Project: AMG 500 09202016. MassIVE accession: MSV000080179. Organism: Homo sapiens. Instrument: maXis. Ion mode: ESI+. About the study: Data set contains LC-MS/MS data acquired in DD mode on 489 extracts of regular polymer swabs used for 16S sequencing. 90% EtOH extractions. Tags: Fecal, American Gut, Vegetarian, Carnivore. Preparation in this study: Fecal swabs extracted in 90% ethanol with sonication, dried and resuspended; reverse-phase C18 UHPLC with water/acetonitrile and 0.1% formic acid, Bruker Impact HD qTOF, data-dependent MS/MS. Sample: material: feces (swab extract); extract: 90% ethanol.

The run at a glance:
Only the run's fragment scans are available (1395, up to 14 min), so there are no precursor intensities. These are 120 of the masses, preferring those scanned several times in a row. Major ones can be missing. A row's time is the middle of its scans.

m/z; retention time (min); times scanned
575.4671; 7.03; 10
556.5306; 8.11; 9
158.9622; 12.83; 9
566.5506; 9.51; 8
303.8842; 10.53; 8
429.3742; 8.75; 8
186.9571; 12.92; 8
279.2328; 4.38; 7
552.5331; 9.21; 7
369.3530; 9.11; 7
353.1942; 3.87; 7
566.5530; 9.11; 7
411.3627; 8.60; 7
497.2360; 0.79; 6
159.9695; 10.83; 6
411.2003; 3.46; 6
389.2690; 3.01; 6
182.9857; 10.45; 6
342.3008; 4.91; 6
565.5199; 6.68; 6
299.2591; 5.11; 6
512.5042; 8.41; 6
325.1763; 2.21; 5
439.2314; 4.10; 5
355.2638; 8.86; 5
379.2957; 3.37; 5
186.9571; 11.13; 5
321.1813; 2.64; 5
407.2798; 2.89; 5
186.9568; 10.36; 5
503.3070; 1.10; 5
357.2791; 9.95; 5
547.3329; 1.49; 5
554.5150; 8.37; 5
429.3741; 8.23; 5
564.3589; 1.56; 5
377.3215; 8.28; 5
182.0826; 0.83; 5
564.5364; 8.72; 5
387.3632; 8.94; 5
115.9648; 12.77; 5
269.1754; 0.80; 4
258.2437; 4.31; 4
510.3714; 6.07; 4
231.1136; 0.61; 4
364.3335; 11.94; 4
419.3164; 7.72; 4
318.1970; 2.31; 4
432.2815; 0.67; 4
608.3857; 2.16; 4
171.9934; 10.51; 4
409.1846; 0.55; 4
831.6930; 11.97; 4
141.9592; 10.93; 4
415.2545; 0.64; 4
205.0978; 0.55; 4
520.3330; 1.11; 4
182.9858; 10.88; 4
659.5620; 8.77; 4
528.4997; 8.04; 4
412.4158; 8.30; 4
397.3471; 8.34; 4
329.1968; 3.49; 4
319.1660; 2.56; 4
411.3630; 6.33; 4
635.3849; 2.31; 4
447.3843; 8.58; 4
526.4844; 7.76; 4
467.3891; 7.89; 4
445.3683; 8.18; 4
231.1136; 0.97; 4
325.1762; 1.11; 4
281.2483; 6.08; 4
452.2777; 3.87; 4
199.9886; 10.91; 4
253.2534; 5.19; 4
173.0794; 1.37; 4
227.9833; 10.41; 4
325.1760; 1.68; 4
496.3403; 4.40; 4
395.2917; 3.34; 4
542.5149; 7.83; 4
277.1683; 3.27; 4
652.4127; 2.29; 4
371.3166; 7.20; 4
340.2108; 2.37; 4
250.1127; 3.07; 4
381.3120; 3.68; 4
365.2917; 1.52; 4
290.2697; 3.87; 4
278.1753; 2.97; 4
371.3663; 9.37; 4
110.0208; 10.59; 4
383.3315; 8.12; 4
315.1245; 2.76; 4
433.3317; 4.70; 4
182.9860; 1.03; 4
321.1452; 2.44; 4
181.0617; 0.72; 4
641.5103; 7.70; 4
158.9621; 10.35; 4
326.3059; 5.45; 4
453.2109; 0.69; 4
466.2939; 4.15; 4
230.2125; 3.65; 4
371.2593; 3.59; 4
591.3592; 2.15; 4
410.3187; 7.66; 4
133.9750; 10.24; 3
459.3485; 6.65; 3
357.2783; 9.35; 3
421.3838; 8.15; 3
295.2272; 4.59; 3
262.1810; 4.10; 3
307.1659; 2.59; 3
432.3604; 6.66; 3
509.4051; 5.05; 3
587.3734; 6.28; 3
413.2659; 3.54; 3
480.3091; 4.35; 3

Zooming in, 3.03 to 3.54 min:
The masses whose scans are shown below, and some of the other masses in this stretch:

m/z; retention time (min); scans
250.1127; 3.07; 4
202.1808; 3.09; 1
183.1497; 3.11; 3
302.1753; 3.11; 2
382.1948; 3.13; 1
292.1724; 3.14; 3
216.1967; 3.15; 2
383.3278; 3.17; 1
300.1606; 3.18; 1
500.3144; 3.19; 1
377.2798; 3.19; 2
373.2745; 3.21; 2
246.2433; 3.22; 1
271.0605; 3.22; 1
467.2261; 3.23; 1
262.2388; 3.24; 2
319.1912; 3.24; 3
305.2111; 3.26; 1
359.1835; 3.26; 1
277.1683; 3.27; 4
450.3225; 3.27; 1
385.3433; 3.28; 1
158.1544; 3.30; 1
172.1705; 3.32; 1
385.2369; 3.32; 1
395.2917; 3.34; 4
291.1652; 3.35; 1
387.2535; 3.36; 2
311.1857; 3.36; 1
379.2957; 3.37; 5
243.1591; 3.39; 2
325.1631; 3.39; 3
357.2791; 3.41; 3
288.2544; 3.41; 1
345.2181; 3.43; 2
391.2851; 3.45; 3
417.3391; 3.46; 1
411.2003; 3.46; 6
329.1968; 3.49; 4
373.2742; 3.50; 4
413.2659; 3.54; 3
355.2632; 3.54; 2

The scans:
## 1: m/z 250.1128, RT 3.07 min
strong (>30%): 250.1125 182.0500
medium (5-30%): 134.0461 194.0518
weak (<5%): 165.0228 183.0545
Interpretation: C11H16N5S+; most likely C11H15N5S as [M+H]+. No structure assigned.
Peaks: 250.1125: C11H16N5S+ precursor | 182.0500: C6H8N5S+ (C5H8 lost) | 165.0228: C6H5N4S+ (C5H11N lost) | 134.0461: C5H4N5+
Ranked candidates for C11H15N5S [M+H]+: N-(3-methylbut-2-enyl)-2-methylsulfanyl-7H-purin-6-amine, CSc1nc(NCC=C(C)C)c2[nH]cnc2n1: 0.34 | not listed: 0.66

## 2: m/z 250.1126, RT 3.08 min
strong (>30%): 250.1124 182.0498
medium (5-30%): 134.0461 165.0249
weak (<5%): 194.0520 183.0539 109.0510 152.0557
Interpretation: Ion formula probably C11H16N5S+. A better scan would help confirm this.
Peaks: 250.1124: C11H16N5S+ precursor | 182.0498: C6H8N5S+ (C5H8 lost) | 134.0461: C5H4N5+ | 109.0510: C4H5N4+
Ranked candidates for C11H15N5S [M+H]+: N-(3-methylbut-2-enyl)-2-methylsulfanyl-7H-purin-6-amine, CSc1nc(NCC=C(C)C)c2[nH]cnc2n1: 0.26 | not listed: 0.74

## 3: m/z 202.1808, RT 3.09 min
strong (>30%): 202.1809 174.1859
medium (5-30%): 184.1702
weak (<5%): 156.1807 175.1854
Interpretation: C11H24NO2+; most likely C11H23NO2 as [M+H]+. No structure assigned.
Peaks: 202.1809: C11H24NO2+ precursor | 184.1702: C11H22NO+ (H2O lost) | 174.1859: C10H24NO+ (CO lost)
Ranked candidates for C11H23NO2 [M+H]+: CCCCCCCCN(C=O)CCO (in silico): 0.18 | not listed: 0.82

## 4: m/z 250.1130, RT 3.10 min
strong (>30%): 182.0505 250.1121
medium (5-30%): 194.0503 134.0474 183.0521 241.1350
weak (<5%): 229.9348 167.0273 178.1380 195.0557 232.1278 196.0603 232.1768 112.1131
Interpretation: Ion formula probably C11H16N5S+. A better scan would help confirm this.
Peaks: 250.1121: C11H16N5S+ precursor | 194.0503: C7H8N5S+ (C4H8 lost) | 182.0505: C6H8N5S+ (C5H8 lost) | 134.0474: C5H4N5+
Ranked candidates for C11H15N5S [M+H]+: N-(3-methylbut-2-enyl)-2-methylsulfanyl-7H-purin-6-amine, CSc1nc(NCC=C(C)C)c2[nH]cnc2n1: 0.26 | not listed: 0.74

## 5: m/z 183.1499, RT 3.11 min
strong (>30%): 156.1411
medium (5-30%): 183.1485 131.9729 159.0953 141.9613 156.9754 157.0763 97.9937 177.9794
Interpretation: Ion formula C10H19N2O+; adduct and structure open. A better scan would help confirm this. Much of the strong signal is not assigned to this ion.

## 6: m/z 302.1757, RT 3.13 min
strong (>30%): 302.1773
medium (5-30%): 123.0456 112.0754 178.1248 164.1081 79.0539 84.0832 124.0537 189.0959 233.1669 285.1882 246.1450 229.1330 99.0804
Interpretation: Ion formula probably C18H24NO3+.

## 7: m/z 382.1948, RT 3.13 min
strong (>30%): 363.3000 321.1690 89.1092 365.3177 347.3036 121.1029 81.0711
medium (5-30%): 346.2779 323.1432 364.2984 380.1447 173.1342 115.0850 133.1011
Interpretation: By mass alone: 133.1011 C10H13+.

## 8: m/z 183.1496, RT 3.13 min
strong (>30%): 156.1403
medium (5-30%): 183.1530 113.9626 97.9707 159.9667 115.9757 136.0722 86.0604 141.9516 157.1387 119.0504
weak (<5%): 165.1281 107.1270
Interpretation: Ion formula C10H19N2O+; adduct and structure open. A better scan would help confirm this. Much of the strong signal is not assigned to this ion.

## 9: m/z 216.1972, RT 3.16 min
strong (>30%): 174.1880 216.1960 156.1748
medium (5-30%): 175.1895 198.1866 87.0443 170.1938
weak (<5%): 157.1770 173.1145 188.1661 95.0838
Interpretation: Ion formula C12H26NO2+; adduct and structure open. A better scan would help confirm this.

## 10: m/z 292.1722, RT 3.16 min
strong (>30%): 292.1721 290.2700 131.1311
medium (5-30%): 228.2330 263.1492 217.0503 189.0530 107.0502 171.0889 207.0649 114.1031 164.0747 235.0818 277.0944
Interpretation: No confident match or formula.

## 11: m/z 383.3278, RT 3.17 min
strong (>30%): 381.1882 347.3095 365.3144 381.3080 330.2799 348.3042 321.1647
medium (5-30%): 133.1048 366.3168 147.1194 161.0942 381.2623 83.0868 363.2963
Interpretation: Unassigned.

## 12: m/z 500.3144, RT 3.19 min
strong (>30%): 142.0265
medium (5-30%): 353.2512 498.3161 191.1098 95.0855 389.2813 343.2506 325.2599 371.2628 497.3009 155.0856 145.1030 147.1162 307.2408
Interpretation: Ion formula probably C26H47NO6P+.
Peaks: 389.2813: C21H42O4P+ | 307.2408: C16H36O3P+ | 155.0856: C12H11+ | 142.0265: C2H9NO4P+ | 95.0855: C7H11+

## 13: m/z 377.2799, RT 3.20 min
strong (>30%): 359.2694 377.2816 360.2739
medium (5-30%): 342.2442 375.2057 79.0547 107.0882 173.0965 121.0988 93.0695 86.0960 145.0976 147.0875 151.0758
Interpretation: Ion formula probably C22H37N2O3+.
Peaks: 377.2816: C22H37N2O3+ precursor | 359.2694: C22H35N2O2+ (H2O lost) | 342.2442: C22H32NO2+ (H2O + NH3 lost) | 173.0965: C12H13O+ | 151.0758: C9H11O2+ | 145.0976: C6H13N2O2+ | 93.0695: C7H9+ | 86.0960: C5H12N+ | 79.0547: C6H7+
Ranked candidates for C22H36N2O3 [M+H]+: CC(=NO)C1CCC2C3CCC4CC(=NO)CCC4(C)C3C(C)(O)CC12C: 0.22 | not listed: 0.78

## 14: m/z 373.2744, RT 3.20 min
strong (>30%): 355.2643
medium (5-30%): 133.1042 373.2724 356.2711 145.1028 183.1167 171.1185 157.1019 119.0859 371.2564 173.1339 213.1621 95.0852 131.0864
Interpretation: Ion formula C24H37O3+; adduct and structure open. Likely class: Steroids and steroid derivatives.
Peaks: 373.2724: C24H37O3+ precursor | 356.2711: C24H36O2+• | 355.2643: C24H35O2+ (H2O lost) | 183.1167: C14H15+ | 173.1339: C13H17+ | 157.1019: C12H13+ | 131.0864: C10H11+ | 119.0859: C9H11+ | 95.0852: C7H11+

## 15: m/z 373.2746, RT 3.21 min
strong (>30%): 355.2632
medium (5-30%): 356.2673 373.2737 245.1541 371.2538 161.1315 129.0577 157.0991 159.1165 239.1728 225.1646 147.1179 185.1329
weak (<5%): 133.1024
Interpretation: Ion formula C24H37O3+; adduct and structure open. Likely class: Steroids and steroid derivatives.
Peaks: 373.2737: C24H37O3+ precursor | 355.2632: C24H35O2+ (H2O lost) | 245.1541: C16H21O2+ | 225.1646: C17H21+ | 185.1329: C14H17+ | 159.1165: C12H15+ | 147.1179: C11H15+ | 133.1024: C10H13+

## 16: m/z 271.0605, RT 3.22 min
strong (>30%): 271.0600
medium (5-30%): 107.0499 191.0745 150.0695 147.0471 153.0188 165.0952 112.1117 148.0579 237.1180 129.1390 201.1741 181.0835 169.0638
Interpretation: By mass alone: 107.0499 C7H7O+.

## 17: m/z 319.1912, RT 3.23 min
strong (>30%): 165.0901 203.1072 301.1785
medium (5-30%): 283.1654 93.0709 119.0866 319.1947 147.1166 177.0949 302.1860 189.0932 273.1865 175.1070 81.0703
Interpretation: Ion formula C19H27O4+; adduct and structure open.

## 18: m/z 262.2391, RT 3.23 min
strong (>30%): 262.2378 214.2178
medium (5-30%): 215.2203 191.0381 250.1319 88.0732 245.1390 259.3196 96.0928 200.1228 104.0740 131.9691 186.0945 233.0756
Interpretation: Ion formula probably C14H32NO3+. A better scan would help confirm this.

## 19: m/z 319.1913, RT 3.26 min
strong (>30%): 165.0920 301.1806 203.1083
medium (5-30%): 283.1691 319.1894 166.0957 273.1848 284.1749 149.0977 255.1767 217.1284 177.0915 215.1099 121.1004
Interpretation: C19H27O4+; most likely C19H26O4 as [M+H]+. No structure assigned.
Peaks: 319.1894: C19H27O4+ precursor | 301.1806: C19H25O3+ (H2O lost) | 283.1691: C19H23O2+ (2 H2O lost) | 273.1848: C18H25O2+ (CH2O2 lost) | 203.1083: C13H15O2+ | 177.0915: C11H13O2+ | 165.0920: C10H13O2+
Ranked candidates for C19H26O4 [M+H]+: Cc1c(C)c2c(c(C)c1O)C=CC(C)(CCCC(C)C(=O)O)O2 (in silico): 0.11 | not listed: 0.89

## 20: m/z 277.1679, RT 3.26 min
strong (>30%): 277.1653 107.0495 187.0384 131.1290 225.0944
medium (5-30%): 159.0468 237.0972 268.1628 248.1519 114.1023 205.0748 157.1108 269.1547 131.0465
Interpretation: By mass alone: 131.1290 C5H15N4+.

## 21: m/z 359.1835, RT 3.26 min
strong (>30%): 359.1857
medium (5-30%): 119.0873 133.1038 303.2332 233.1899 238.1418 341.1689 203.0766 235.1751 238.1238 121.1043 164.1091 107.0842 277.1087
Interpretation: Ion formula probably C19H28NaO5+.

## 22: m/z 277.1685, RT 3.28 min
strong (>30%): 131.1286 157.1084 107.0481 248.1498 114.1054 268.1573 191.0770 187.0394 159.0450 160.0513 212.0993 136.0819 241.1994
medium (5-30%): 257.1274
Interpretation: By mass alone: 157.1084 C6H13N4O+.

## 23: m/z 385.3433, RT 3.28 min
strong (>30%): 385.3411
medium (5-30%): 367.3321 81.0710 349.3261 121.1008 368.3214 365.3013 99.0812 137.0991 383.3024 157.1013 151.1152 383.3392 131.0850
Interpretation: Precursor loses H2O to 367.3321. By mass alone: 157.1013 C12H13+, 99.0812 C6H11O+.

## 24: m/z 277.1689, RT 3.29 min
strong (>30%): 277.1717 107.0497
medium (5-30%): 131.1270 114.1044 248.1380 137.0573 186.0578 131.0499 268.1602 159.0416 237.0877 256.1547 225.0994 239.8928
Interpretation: No annotation.

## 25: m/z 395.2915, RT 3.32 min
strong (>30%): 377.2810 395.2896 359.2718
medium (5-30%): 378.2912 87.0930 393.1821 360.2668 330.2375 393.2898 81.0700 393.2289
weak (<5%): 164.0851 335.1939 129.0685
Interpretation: C22H39N2O4+; most likely C22H38N2O4 as [M+H]+. No structure assigned.
Peaks: 395.2896: C22H39N2O4+ precursor | 377.2810: C22H37N2O3+ (H2O lost) | 359.2718: C22H35N2O2+ (2 H2O lost) | 81.0700: C6H9+

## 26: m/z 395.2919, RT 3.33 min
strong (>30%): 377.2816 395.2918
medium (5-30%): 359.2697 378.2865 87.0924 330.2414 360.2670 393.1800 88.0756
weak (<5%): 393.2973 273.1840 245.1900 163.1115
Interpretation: C22H39N2O4+; most likely C22H38N2O4 as [M+H]+. No structure assigned. A better scan would help confirm this.
Peaks: 395.2918: C22H39N2O4+ precursor | 377.2816: C22H37N2O3+ (H2O lost) | 359.2697: C22H35N2O2+ (2 H2O lost) | 88.0756: C4H10NO+ | 87.0924: C4H11N2+

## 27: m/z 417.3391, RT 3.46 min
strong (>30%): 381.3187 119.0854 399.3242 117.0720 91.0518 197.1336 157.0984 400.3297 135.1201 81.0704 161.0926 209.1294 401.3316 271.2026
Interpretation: Precursor loses 2 H2O to 381.3187. By mass alone: 161.0926 C6H13N2O3+, 119.0854 C9H11+, 81.0704 C6H9+.

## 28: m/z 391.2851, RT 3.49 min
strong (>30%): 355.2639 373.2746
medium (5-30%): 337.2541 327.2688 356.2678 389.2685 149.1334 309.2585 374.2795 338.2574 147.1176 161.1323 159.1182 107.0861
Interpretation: Ion formula C24H39O4+; adduct and structure open. Likely class: Steroids and steroid derivatives.
Peaks: 373.2746: C24H37O3+ (H2O lost) | 355.2639: C24H35O2+ (2 H2O lost) | 337.2541: C24H33O+ (3 H2O lost) | 327.2688: C23H35O+ (CH2O2 + H2O lost) | 309.2585: C23H33+ | 161.1323: C12H17+ | 159.1182: C12H15+ | 149.1334: C11H17+ | 147.1176: C11H15+ | 107.0861: C8H11+

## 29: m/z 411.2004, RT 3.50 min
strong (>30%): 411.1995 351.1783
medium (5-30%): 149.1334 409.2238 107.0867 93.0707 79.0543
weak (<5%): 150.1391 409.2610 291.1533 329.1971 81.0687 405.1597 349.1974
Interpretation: C19H32NaO8+; most likely C19H32O8 as [M+Na]+. No structure assigned. Likely class: Carboxylic acids and derivatives.
Peaks: 411.1995: C19H32NaO8+ precursor | 351.1783: C17H28NaO6+ (C2H4O2 lost) | 329.1971: C17H29O6+ (C2H3NaO2 lost) | 149.1334: C11H17+ | 107.0867: C8H11+ | 93.0707: C7H9+ | 79.0543: C6H7+

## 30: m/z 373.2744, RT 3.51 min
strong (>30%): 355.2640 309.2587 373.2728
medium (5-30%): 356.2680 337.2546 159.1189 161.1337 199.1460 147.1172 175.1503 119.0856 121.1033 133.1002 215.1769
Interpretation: Ion formula C24H37O3+; adduct and structure open. Likely class: Steroids and steroid derivatives.
Peaks: 373.2728: C24H37O3+ precursor | 355.2640: C24H35O2+ (H2O lost) | 337.2546: C24H33O+ (2 H2O lost) | 309.2587: C23H33+ (CH2O2 + H2O lost) | 161.1337: C12H17+ | 147.1172: C11H15+ | 119.0856: C9H11+
Ranked candidates for C24H38O4 [M+H-H2O]+: 3a,7k-chenodeoxy-cholic-acid, CC(CCC(=O)O)C1CCC2C3C(=O)CC4CC(O)CCC4(C)C3CCC12C: 0.10 | 12-Ketolithocholic acid, CC(CCC(=O)O)C1CCC2C3CCC4CC(O)CCC4(C)C3CC(=O)C12C: 0.04 | not listed: 0.86

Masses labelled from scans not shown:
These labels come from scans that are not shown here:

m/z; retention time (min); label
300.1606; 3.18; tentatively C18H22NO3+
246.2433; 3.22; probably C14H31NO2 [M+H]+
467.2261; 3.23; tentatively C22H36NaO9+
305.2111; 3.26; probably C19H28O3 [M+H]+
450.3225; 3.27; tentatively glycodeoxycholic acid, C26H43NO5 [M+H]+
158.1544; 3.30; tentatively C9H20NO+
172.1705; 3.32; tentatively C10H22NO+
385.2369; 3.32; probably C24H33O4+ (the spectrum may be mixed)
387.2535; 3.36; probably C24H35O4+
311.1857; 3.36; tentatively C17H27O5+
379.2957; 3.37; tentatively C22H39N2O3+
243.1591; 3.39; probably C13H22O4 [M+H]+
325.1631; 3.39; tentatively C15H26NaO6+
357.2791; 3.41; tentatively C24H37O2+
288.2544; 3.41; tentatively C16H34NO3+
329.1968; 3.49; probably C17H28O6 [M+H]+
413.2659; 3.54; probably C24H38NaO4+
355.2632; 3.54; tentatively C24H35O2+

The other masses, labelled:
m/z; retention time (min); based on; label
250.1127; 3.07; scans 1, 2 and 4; probably C11H15N5S [M+H]+
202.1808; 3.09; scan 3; probably C11H23NO2 [M+H]+
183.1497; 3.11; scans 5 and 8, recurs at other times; probably C10H19N2O+ (the spectrum may be mixed) (perhaps background, or a peak's tail)
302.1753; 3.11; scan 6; tentatively C18H24NO3+
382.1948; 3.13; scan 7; no label
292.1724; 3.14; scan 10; no label
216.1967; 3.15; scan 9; probably C12H26NO2+
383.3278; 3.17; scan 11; no label
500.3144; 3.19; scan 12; tentatively C26H47NO6P+
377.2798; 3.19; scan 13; tentatively C22H37N2O3+
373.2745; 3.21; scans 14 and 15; C24H37O3+
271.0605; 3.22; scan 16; no label
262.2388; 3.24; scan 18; tentatively C14H32NO3+
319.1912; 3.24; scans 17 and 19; probably C19H26O4 [M+H]+
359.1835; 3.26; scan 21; tentatively C19H28NaO5+
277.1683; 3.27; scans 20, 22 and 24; no label
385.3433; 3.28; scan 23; no label
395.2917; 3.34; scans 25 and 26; probably C22H38N2O4 [M+H]+
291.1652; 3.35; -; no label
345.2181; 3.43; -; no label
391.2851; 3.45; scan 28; C24H39O4+
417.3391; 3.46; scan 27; no label
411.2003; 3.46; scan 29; probably C19H32O8 [M+Na]+
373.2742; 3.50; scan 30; C24H37O3+